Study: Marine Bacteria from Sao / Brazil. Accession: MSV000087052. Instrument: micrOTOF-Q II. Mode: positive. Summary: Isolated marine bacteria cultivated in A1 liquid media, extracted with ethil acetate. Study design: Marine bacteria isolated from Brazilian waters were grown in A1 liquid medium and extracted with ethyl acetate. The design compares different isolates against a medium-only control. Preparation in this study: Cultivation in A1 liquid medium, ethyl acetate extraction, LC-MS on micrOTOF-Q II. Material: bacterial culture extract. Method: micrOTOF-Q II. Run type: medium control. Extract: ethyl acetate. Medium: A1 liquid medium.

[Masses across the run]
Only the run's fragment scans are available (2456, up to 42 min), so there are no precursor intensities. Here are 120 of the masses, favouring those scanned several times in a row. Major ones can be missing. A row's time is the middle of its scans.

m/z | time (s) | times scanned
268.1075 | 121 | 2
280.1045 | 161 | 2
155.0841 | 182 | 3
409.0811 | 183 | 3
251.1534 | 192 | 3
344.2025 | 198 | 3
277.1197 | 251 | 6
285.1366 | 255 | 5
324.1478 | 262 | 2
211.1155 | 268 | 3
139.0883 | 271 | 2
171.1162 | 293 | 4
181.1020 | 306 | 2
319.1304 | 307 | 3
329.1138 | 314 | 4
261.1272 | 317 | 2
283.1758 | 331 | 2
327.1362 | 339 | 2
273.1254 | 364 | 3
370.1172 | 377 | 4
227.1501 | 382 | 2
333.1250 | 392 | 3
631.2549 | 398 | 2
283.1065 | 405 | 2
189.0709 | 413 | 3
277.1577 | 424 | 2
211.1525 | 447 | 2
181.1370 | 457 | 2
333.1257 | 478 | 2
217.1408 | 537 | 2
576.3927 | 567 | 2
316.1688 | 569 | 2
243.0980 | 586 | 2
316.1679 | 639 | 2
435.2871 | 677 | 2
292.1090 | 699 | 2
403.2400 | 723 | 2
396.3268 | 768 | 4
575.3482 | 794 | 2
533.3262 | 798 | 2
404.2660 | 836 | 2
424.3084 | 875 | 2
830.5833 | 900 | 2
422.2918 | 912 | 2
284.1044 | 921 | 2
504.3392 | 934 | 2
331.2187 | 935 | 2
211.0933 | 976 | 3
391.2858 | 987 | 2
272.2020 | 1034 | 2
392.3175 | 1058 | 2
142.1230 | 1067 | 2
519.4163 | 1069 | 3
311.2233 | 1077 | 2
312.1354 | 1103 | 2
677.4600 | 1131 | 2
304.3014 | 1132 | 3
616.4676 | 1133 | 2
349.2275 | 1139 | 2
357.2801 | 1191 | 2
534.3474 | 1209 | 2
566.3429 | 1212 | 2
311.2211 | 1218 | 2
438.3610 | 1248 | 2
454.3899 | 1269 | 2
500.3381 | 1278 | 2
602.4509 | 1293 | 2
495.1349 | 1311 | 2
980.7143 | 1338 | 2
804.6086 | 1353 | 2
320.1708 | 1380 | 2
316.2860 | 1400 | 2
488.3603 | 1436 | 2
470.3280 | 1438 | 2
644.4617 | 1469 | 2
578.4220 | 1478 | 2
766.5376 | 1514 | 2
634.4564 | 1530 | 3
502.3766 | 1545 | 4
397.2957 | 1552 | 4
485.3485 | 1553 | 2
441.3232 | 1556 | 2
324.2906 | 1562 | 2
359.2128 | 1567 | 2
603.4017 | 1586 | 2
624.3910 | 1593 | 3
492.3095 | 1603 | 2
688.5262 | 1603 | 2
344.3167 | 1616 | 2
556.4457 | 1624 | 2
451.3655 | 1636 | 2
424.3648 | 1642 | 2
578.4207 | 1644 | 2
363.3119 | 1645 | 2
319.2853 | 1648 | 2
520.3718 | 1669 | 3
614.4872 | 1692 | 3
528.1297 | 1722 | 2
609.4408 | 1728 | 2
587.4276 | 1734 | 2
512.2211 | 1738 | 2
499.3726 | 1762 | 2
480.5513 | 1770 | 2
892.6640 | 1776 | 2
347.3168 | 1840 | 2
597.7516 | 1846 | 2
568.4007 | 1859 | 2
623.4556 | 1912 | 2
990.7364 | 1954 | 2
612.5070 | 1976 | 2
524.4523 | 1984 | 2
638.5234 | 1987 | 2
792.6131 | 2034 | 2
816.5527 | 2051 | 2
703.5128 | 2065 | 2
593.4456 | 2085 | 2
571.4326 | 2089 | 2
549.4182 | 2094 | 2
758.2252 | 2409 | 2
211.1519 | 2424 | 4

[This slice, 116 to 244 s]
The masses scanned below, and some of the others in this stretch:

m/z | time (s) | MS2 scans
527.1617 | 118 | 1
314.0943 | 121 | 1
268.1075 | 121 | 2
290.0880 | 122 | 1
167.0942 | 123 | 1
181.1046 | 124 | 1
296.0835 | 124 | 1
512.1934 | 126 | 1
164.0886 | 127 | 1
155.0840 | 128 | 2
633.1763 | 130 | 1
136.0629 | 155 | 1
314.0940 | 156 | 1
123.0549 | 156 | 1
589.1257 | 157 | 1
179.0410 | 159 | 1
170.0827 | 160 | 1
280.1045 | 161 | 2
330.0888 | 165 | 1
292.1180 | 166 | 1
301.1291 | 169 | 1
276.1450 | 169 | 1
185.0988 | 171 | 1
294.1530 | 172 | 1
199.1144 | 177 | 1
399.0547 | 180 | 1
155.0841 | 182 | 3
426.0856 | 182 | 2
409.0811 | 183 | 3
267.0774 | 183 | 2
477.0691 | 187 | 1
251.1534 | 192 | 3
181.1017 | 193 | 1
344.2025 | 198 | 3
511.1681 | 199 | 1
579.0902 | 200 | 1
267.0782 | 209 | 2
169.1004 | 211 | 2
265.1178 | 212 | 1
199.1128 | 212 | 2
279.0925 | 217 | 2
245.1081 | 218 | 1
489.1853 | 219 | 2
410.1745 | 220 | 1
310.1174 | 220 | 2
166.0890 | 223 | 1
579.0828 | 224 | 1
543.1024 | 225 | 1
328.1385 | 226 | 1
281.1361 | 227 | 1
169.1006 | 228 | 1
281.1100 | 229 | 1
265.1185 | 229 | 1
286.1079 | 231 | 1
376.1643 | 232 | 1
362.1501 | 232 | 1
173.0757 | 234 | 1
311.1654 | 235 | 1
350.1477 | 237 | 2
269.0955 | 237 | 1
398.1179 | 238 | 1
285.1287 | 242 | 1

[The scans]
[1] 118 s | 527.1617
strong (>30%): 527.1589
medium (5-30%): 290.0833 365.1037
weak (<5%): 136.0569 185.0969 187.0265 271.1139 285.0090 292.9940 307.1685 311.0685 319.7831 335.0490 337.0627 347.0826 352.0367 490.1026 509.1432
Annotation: Precursor loses H2O to 509.1432, C6H10O5 to 365.1037. No formula scored well. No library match.

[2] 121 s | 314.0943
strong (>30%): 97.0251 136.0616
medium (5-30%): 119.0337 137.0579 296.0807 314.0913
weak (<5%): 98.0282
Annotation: Likely formula C11H15N5O4S ([M+H]+, ion C11H16N5O4S+).
Peak formulas, by exact mass: 136.0616 C5H6N5+ (C6H10O4S lost); 296.0807 C11H14N5O3S+ (H2O lost); 314.0913 C11H16N5O4S+ precursor

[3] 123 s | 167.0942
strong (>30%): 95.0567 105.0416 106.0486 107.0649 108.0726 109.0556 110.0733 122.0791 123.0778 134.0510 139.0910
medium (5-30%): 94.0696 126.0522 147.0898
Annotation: No formula scored well. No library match.

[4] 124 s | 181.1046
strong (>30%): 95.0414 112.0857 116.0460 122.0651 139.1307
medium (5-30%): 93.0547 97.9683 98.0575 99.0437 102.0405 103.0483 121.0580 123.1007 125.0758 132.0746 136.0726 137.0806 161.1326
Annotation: No formula scored well. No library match.

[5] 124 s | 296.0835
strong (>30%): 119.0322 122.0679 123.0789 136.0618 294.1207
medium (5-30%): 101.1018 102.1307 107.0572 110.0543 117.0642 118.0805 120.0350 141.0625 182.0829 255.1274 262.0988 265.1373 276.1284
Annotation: The ion is C11H14N5O3S+. Another ion of the same compound would help confirm this.

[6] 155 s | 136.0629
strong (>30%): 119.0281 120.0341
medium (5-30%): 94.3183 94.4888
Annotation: The ion is C5H6N5+. Much of the strong signal is not assigned to this ion.

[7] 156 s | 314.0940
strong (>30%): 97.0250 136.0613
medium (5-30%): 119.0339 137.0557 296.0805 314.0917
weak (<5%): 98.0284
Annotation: Likely formula C11H15N5O4S ([M+H]+, ion C11H16N5O4S+).
Peak formulas, by exact mass: 137.0557 C3H9N2O4+ (C8H7N3S lost); 296.0805 C11H14N5O3S+ (H2O lost); 314.0917 C11H16N5O4S+ precursor

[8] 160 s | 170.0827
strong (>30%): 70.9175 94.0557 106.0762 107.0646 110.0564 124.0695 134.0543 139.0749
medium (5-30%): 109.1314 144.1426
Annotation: Tentative composition C8H12NO3+. Much of the strong signal is not assigned to this ion.

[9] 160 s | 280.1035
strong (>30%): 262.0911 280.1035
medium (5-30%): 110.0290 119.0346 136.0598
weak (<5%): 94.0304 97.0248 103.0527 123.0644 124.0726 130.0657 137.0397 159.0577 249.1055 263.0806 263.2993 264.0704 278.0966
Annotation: Likely formula C11H13N5O4 ([M+H]+, ion C11H14N5O4+).
Peak formulas, by exact mass: 103.0527 C8H7+ (C3H7N5O4 lost); 130.0657 C9H8N+ (C2H6N4O4 lost); 262.0911 C11H12N5O3+ (H2O lost); 264.0704 C10H10N5O4+ (CH4 lost); 280.1035 C11H14N5O4+ precursor
Possible structures for C11H13N5O4 [M+H]+ (probability): decoyinine, C=C1OC(CO)(n2cnc3c(N)ncnc32)C(O)C1O 31%; CC(=O)C1OC(n2cnc3c(N)ncnc32)C(O)C1O 4%; none of these 65%

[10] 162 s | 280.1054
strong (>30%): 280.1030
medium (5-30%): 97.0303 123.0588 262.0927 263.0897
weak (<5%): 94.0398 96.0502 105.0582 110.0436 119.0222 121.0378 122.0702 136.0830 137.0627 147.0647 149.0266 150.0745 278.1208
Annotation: Tentative composition C11H14N5O4+. A better scan would help confirm this.

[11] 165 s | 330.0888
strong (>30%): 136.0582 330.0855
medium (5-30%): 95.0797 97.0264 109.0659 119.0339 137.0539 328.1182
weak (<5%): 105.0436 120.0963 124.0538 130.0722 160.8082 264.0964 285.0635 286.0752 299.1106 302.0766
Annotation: No formula scored well. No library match.

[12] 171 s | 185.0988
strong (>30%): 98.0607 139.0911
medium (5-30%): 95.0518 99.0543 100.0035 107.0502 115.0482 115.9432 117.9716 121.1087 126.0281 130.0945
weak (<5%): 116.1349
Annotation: Precursor loses CH2O2 to 139.0911, C6H6 to 107.0502. No formula scored well. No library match.

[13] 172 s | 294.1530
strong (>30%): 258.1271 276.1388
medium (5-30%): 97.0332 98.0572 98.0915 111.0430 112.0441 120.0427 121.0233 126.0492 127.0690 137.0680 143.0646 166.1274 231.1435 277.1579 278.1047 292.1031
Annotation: Precursor loses H2O to 276.1388, 2 H2O to 258.1271. No formula scored well. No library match.

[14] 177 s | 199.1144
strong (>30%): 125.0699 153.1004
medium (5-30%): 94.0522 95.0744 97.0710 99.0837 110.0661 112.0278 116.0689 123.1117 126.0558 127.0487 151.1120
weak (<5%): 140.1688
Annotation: Low-mass fragments fit 151.1120 C10H15O+, 116.0689 C5H10NO2+. No formula scored well. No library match.

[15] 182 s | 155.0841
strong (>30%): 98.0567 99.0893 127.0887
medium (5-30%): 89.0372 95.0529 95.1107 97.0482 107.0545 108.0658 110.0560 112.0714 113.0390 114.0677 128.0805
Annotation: Precursor loses CO to 127.0887. Low-mass fragments fit 113.0390 C9H5+. No formula scored well. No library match.

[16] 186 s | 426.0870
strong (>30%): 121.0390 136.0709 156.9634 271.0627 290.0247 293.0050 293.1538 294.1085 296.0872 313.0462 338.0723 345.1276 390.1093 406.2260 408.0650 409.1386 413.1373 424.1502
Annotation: No formula scored well. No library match.

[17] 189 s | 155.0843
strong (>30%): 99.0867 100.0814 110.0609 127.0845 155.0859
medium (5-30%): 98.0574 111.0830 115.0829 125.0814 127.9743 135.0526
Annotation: Precursor loses CH3NO to 110.0609. Low-mass fragments fit 110.0609 C6H8NO+. No formula scored well. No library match.

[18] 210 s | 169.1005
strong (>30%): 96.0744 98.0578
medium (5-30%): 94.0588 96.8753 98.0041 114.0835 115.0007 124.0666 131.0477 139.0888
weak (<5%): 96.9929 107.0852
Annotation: Precursor loses CH2O to 139.0888. No formula scored well. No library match.

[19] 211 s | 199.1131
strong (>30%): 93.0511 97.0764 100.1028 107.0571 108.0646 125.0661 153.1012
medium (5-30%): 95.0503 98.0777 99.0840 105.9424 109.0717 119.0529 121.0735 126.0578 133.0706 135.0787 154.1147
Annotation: No formula scored well. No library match.

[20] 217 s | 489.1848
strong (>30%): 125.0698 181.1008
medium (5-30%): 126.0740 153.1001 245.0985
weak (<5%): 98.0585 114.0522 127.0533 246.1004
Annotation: Tentative composition C20H33N4O6S2+.
Peak formulas, by exact mass: 98.0585 C5H8NO+; 125.0698 C6H9N2O+; 153.1001 C8H13N2O+

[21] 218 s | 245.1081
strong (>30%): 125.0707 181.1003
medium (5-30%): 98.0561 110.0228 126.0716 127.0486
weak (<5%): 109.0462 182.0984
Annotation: Tentative formulas, best first: C9H17N4O2S+ 0.10. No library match.

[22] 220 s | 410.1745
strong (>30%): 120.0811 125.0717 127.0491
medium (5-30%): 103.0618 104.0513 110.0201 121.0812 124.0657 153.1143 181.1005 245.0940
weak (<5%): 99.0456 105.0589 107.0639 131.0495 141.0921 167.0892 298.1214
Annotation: Low-mass fragments fit 125.0717 C6H9N2O+, 120.0811 C8H10N+. Possible markers: 120.0811 (phenylalanine immonium). No formula scored well. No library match.

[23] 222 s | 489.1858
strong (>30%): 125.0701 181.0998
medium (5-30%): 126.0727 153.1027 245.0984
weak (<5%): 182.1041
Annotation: Tentative composition C20H33N4O6S2+.
Peak formulas, by exact mass: 125.0701 C6H9N2O+; 153.1027 C8H13N2O+

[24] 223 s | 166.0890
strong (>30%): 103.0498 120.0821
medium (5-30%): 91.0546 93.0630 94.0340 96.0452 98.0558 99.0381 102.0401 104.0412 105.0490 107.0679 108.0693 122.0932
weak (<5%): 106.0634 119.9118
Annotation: Precursor loses CH2O2 to 120.0821. Low-mass fragments fit 96.0452 C5H6NO+. No formula scored well. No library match.

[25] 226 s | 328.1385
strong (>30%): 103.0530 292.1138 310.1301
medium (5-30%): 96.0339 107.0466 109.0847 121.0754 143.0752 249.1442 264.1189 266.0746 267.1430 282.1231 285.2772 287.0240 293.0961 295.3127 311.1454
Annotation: Precursor loses 2 H2O to 292.1138, CH2O2 + H2O to 264.1189. No formula scored well. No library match.

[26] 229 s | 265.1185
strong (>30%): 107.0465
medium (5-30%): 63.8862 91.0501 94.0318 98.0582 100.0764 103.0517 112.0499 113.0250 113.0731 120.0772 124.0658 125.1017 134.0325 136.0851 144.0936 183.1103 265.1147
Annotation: Low-mass fragments fit 100.0764 C5H10NO+. No formula scored well. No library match.

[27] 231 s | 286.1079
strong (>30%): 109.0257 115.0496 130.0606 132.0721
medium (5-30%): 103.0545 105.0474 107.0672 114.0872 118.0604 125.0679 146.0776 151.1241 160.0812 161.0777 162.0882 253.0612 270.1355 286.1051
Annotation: Low-mass fragments fit 103.0545 C8H7+. No formula scored well. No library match.

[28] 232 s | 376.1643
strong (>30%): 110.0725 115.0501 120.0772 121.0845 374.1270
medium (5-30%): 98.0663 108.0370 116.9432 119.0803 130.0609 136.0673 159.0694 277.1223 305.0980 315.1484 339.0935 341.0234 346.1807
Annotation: Low-mass fragments fit 121.0845 C5H13O3+. No formula scored well. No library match.

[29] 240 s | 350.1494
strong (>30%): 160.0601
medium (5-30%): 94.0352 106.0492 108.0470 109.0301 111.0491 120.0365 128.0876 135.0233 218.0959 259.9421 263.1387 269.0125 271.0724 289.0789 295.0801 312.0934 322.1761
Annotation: Low-mass fragments fit 106.0492 C3H8NO3+. No formula scored well. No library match.

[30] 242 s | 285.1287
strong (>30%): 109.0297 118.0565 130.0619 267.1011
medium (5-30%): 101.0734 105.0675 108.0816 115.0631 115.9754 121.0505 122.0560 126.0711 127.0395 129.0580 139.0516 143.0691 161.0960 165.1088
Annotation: Low-mass fragments fit 108.0816 C7H10N+. Tentative formulas, best first: C13H21N2O3S+ 0.11. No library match.

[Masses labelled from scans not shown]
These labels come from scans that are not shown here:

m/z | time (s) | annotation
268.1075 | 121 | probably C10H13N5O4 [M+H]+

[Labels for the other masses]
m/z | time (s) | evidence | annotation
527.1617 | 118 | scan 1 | no label
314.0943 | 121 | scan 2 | probably C11H15N5O4S [M+H]+
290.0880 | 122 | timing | probably [M+Na]+ of the molecule that gives 268.1075 (C10H13N5O4)
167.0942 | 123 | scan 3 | no label
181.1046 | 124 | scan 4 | no label
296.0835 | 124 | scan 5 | probably C11H14N5O3S+
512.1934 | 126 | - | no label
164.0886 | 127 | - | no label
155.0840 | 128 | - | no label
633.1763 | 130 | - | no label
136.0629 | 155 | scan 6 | probably C5H6N5+ (the spectrum may be mixed)
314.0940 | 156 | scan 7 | probably C11H15N5O4S [M+H]+
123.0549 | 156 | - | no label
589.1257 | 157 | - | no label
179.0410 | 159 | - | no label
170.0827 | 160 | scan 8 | tentatively C8H12NO3+ (the spectrum may be mixed)
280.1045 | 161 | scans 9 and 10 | probably C11H13N5O4 [M+H]+
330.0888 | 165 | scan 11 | no label
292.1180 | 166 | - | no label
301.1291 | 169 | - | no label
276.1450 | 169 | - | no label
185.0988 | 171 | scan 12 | no label
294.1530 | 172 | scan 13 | no label
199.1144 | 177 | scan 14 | no label
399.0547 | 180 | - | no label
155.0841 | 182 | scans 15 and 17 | no label
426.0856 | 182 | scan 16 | no label
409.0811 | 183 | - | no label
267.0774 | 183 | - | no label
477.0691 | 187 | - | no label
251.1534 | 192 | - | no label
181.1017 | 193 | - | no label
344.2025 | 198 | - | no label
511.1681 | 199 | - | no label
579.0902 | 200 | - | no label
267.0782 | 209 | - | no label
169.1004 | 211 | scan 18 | no label
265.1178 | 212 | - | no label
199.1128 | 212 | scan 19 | no label
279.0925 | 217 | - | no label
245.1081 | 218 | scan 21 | no label
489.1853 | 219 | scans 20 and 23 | tentatively C20H33N4O6S2+
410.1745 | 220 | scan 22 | no label
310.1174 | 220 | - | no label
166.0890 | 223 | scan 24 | no label
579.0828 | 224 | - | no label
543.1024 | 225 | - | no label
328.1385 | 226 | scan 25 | no label
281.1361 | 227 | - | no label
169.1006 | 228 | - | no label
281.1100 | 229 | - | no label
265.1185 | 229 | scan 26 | no label
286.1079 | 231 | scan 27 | no label
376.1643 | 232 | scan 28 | no label
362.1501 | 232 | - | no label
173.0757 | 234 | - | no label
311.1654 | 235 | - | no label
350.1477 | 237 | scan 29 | no label
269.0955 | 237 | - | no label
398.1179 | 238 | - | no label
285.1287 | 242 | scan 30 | no label

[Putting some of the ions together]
- At 121 s, 2 masses probably come from one molecule, C10H13N5O4: 268.1075 [M+H]+ and 290.0880 [M+Na]+.